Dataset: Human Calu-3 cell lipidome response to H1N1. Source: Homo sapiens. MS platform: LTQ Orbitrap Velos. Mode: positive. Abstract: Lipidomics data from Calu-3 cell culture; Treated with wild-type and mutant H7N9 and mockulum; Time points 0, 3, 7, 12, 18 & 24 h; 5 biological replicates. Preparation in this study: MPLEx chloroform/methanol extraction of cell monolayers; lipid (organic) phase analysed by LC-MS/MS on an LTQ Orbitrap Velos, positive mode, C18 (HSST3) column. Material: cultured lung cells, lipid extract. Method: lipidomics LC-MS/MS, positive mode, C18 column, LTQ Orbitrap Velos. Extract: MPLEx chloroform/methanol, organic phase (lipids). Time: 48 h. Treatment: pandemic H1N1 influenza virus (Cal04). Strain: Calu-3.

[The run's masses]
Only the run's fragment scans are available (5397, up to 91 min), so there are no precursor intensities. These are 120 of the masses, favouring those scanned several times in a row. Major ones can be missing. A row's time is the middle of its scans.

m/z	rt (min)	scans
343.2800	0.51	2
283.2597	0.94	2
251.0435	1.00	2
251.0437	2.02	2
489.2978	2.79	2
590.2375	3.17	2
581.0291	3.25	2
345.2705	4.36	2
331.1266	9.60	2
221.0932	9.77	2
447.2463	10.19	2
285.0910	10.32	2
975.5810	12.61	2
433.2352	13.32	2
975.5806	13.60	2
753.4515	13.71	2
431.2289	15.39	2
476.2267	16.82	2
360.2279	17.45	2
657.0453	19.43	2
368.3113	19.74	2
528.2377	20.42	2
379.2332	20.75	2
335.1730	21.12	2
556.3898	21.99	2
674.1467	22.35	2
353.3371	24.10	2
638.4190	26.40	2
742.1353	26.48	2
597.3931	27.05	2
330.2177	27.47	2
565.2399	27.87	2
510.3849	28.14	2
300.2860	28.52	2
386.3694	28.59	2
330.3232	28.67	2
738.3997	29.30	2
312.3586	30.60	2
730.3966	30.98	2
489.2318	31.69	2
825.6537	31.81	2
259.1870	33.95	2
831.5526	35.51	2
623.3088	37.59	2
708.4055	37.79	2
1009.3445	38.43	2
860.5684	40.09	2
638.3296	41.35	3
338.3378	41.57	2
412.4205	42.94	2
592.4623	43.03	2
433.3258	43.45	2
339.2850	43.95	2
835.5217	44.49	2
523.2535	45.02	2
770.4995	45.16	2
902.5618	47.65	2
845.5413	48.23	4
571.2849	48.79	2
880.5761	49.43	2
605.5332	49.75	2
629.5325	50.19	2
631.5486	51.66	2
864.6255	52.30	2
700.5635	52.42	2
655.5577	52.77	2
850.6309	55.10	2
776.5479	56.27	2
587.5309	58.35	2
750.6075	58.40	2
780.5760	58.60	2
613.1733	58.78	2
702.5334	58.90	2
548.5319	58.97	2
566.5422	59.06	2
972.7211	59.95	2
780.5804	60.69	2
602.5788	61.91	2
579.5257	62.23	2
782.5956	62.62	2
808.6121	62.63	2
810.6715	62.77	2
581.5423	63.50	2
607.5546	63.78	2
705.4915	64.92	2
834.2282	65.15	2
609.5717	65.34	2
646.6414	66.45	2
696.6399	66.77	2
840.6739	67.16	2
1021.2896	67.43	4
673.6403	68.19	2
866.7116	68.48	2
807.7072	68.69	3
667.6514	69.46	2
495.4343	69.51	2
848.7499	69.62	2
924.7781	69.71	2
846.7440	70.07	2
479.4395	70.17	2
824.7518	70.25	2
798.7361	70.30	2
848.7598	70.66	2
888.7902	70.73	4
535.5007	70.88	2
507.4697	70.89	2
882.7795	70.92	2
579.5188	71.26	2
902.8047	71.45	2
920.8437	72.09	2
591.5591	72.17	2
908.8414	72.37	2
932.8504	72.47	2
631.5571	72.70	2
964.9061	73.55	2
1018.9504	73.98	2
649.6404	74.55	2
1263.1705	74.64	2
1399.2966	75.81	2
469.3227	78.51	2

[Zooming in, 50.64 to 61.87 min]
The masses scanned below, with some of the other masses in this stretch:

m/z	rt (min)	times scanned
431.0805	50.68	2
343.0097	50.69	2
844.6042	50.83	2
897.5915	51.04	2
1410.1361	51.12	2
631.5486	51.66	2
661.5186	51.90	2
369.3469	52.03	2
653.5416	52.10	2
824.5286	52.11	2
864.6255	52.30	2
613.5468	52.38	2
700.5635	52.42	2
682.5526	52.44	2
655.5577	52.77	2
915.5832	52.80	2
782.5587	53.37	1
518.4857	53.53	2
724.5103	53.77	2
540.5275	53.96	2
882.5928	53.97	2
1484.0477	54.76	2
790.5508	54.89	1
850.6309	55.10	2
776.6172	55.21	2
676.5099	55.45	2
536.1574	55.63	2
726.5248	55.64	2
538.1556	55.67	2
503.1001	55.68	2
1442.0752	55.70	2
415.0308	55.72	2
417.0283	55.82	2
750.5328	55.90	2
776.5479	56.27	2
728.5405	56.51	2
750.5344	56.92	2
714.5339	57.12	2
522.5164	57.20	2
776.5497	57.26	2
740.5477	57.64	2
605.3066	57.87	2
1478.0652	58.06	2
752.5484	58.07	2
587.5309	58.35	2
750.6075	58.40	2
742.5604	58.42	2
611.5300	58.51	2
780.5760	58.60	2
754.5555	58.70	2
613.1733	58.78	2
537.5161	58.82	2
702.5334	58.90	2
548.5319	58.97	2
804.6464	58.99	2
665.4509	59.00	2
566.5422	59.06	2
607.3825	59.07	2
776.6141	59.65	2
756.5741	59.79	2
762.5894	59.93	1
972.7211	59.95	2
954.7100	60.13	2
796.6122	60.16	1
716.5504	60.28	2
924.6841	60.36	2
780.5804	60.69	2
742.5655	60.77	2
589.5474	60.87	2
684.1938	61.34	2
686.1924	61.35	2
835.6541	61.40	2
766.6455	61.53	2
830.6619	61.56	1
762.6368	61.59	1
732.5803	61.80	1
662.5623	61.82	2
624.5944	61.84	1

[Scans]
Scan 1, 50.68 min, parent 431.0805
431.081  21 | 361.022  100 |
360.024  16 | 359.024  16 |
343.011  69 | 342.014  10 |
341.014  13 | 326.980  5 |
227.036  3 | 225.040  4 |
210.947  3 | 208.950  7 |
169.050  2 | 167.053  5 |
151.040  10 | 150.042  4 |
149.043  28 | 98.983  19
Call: Likely inorganic or metal-containing ion. This scan alone may not settle the call. Estimated probability 0.75.

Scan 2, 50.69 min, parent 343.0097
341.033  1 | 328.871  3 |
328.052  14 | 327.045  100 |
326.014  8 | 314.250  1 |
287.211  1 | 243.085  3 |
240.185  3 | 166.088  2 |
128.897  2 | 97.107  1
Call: Likely inorganic or metal-containing ion. This scan alone may not settle the call. Estimated probability 0.77.

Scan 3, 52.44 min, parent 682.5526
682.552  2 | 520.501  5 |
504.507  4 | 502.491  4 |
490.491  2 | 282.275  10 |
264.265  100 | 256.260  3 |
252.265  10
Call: Likely inorganic or metal-containing ion. This scan alone may not settle the call. Estimated probability 0.78.

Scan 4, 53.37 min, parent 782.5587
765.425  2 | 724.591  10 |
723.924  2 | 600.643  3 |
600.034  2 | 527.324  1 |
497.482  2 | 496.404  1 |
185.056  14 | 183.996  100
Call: Ion formula probably C42H80NNaO8P+. The selected precursor is its M+2 isotope peak.

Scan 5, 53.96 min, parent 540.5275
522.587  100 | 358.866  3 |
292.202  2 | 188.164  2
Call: Likely inorganic or metal-containing ion. Estimated probability 0.65.

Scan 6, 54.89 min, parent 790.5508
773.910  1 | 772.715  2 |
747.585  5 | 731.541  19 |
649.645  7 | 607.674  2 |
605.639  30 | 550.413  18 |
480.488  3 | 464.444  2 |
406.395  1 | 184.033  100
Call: Ion formula probably C42H79NO10P+. The selected precursor is its M+2 isotope peak.

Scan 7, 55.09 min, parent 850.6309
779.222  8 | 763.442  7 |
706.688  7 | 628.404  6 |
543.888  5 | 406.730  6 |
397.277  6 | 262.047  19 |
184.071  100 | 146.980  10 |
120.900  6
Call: Ion formula probably C49H89NO8P+.

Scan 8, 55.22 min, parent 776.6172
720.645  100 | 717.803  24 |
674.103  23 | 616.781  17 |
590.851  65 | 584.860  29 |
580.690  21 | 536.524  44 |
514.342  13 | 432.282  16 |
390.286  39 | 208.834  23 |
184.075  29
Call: Ion formula probably C43H87NO8P+.

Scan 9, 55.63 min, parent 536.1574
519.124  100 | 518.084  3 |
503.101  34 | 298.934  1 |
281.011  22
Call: Likely siloxane background ion. This scan alone may not settle the call. Estimated probability 0.93.

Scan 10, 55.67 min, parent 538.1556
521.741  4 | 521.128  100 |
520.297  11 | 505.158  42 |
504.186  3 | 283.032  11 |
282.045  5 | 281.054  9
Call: Ion formula probably C24H28NO13+. Estimated probability 0.54.
Assigned peaks: 282.045 C8H12NO10+; 283.032 C11H9NO8+•; 521.128 C24H25O13+

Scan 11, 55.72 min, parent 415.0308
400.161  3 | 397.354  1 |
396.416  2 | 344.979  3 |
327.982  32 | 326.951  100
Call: Likely inorganic or metal-containing ion. Estimated probability 0.65.

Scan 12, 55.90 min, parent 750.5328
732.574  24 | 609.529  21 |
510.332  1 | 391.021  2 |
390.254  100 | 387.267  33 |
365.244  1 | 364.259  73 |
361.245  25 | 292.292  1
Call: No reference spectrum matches. Candidate ion formulas, none certain: C46H72NO7+, score 0.11.

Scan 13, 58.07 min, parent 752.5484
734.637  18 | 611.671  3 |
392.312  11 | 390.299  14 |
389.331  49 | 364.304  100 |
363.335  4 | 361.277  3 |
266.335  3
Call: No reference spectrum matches. Candidate ion formulas, none certain: C46H74NO7+, score 0.13.

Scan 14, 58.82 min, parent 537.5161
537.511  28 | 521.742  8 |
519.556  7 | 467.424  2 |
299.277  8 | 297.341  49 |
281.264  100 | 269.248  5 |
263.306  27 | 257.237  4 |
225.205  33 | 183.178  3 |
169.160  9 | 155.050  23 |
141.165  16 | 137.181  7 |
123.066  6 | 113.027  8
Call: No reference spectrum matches. No formula scored well. Low-mass fragments fit 169.160 C11H21O+, 141.165 C10H21+.

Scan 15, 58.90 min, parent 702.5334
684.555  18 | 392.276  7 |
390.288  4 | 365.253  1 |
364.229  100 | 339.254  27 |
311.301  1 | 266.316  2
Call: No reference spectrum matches. Candidate ion formulas, none certain: C42H72NO7+, score 0.13.

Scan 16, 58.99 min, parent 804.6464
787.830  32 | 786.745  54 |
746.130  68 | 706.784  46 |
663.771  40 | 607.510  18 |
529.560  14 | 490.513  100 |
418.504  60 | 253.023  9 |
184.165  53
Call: Ion formula probably C45H91NO8P+.

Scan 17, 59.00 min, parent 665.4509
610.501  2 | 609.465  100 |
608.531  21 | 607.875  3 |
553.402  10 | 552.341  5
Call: Ion formula probably C42H64O4P+. The selected precursor is its M+2 isotope peak.

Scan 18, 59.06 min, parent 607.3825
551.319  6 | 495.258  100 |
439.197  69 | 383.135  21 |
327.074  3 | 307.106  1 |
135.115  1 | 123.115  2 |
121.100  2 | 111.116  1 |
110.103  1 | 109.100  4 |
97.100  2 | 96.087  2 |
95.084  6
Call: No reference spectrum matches. Candidate ion formulas, none certain: C34H55O9+, score 0.25.

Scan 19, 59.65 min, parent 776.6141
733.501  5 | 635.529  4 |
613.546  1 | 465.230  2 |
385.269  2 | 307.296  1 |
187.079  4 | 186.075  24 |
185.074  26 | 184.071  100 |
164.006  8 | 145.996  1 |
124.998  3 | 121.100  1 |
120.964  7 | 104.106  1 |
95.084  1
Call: Ion formula probably C43H87NO8P+. This scan alone may not settle the call.

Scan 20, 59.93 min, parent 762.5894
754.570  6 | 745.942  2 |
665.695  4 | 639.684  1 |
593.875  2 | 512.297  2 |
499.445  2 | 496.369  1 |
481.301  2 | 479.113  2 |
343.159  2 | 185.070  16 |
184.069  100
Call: Ion formula probably C45H80NO8+. Much of the strong signal is not assigned to this ion.

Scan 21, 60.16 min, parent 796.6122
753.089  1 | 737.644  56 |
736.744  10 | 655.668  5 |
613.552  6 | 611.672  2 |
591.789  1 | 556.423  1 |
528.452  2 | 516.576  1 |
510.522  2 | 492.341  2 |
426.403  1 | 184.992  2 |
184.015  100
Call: Ion formula probably C44H86NNaO7P+. The selected precursor is its M+2 isotope peak. Estimated probability 0.57.

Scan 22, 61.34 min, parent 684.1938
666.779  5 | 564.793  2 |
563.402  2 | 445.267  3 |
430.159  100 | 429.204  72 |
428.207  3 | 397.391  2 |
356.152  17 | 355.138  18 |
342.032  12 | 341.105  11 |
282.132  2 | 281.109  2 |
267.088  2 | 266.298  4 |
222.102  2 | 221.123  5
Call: Likely siloxane background ion. This scan alone may not settle the call. Estimated probability 0.93.

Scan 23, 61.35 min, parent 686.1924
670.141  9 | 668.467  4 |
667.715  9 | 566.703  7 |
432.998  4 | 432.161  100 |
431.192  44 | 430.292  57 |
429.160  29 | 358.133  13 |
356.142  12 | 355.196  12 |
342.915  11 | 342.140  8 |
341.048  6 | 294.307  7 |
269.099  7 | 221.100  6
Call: Ion formula probably C29H36NO18+. This scan alone may not settle the call. Estimated probability 0.79.
Assigned peaks: 342.140 C12H24NO10+; 356.142 C27H18N+; 358.133 C12H24NO11+; 429.160 C16H29O13+; 431.192 C20H31O10+; 432.161 C19H28O11+•

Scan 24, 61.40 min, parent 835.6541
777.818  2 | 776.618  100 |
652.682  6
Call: Tentatively the lipid PS O-39:1 (C45H88NO9P, [M+NH4]+). Estimated probability 0.54.
Assigned peaks: 776.618 C43H87NO8P+

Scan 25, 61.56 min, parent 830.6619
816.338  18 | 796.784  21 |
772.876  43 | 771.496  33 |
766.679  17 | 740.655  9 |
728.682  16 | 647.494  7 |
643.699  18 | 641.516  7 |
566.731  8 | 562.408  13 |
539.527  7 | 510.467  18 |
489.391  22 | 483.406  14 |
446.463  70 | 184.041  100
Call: Ion formula probably C47H93NO8P+. This scan alone may not settle the call.

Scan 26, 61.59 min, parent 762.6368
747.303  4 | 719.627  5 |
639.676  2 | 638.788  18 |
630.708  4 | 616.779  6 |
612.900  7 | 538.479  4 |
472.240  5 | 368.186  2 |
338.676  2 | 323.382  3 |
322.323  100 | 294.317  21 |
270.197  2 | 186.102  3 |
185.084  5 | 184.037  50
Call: Likely the lipid PC O-35:0 (C43H88NO7P, [M+H]+). This scan alone may not settle the call. Estimated probability 0.71.
Assigned peaks: 184.037 C4H11NO5P+; 294.317 C20H40N+

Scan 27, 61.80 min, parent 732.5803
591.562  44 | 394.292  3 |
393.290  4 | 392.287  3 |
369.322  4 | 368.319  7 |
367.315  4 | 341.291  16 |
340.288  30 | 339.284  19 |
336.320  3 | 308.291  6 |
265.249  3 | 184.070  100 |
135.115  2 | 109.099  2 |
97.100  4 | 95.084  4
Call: Ion formula probably C41H81NO7P+. The selected precursor is its M+2 isotope peak.

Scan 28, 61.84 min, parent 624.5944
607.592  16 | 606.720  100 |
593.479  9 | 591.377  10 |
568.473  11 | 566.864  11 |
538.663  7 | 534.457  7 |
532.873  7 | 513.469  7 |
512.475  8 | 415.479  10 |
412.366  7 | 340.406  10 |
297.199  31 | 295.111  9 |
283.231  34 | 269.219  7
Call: Ion formula probably C39H78NO4+.

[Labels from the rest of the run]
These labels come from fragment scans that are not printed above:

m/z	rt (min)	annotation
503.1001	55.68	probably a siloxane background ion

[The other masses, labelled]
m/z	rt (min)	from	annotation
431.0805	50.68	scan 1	probably an inorganic or metal-containing ion
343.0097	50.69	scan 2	probably an inorganic or metal-containing ion
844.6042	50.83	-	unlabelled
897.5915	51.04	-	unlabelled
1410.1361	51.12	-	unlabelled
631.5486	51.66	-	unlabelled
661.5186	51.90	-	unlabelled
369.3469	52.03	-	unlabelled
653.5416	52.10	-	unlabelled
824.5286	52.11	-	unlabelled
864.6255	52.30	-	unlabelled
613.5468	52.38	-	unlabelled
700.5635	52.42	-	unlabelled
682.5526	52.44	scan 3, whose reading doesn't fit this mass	unlabelled
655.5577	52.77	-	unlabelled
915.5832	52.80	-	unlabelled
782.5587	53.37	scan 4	perhaps an isotope peak of C42H80NNaO8P+
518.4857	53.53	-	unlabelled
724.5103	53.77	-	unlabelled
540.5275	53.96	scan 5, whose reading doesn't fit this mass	unlabelled
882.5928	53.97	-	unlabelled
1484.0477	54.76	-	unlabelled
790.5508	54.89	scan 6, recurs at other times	perhaps an isotope peak of C42H79NO10P+ (perhaps background, or a peak's tail)
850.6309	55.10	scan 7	tentatively C49H89NO8P+
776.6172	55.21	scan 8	tentatively C43H87NO8P+
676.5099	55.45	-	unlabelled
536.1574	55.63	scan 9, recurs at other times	probably a siloxane background ion (perhaps background, or a peak's tail)
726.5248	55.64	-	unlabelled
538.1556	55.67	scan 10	tentatively C24H28NO13+
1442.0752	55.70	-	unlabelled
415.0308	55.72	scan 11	probably an inorganic or metal-containing ion
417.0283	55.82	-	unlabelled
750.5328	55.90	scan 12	unlabelled
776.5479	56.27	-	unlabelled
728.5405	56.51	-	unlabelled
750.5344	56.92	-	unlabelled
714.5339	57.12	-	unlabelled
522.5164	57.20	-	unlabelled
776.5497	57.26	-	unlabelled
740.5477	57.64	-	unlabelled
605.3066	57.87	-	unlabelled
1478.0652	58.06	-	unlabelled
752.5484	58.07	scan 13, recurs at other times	unlabelled (perhaps background, or a peak's tail)
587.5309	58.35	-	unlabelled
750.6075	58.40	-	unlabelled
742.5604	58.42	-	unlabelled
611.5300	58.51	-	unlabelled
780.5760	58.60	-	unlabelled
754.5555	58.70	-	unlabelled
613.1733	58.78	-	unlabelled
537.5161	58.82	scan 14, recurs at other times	unlabelled (perhaps background, or a peak's tail)
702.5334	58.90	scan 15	unlabelled
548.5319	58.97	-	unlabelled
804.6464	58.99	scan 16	tentatively C45H91NO8P+
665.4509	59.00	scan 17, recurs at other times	perhaps an isotope peak of C42H64O4P+ (perhaps background, or a peak's tail)
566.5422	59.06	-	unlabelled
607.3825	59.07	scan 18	unlabelled
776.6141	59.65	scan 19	tentatively C43H87NO8P+
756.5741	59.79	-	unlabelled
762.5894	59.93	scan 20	tentatively C45H80NO8+ (the spectrum may be mixed)
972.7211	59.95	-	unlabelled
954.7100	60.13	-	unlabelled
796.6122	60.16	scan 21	perhaps an isotope peak of C44H86NNaO7P+
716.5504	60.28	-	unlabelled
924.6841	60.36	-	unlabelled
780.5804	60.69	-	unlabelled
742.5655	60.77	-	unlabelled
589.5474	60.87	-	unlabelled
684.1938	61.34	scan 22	probably a siloxane background ion
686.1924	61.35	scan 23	tentatively C29H36NO18+
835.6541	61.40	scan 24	tentatively PS O-39:1, C45H88NO9P [M+NH4]+
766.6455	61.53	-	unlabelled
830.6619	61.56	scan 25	tentatively C47H93NO8P+
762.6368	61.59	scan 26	likely PC O-35:0, C43H88NO7P [M+H]+
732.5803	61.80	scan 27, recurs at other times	perhaps an isotope peak of C41H81NO7P+ (perhaps background, or a peak's tail)
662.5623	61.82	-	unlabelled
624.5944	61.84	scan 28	tentatively C39H78NO4+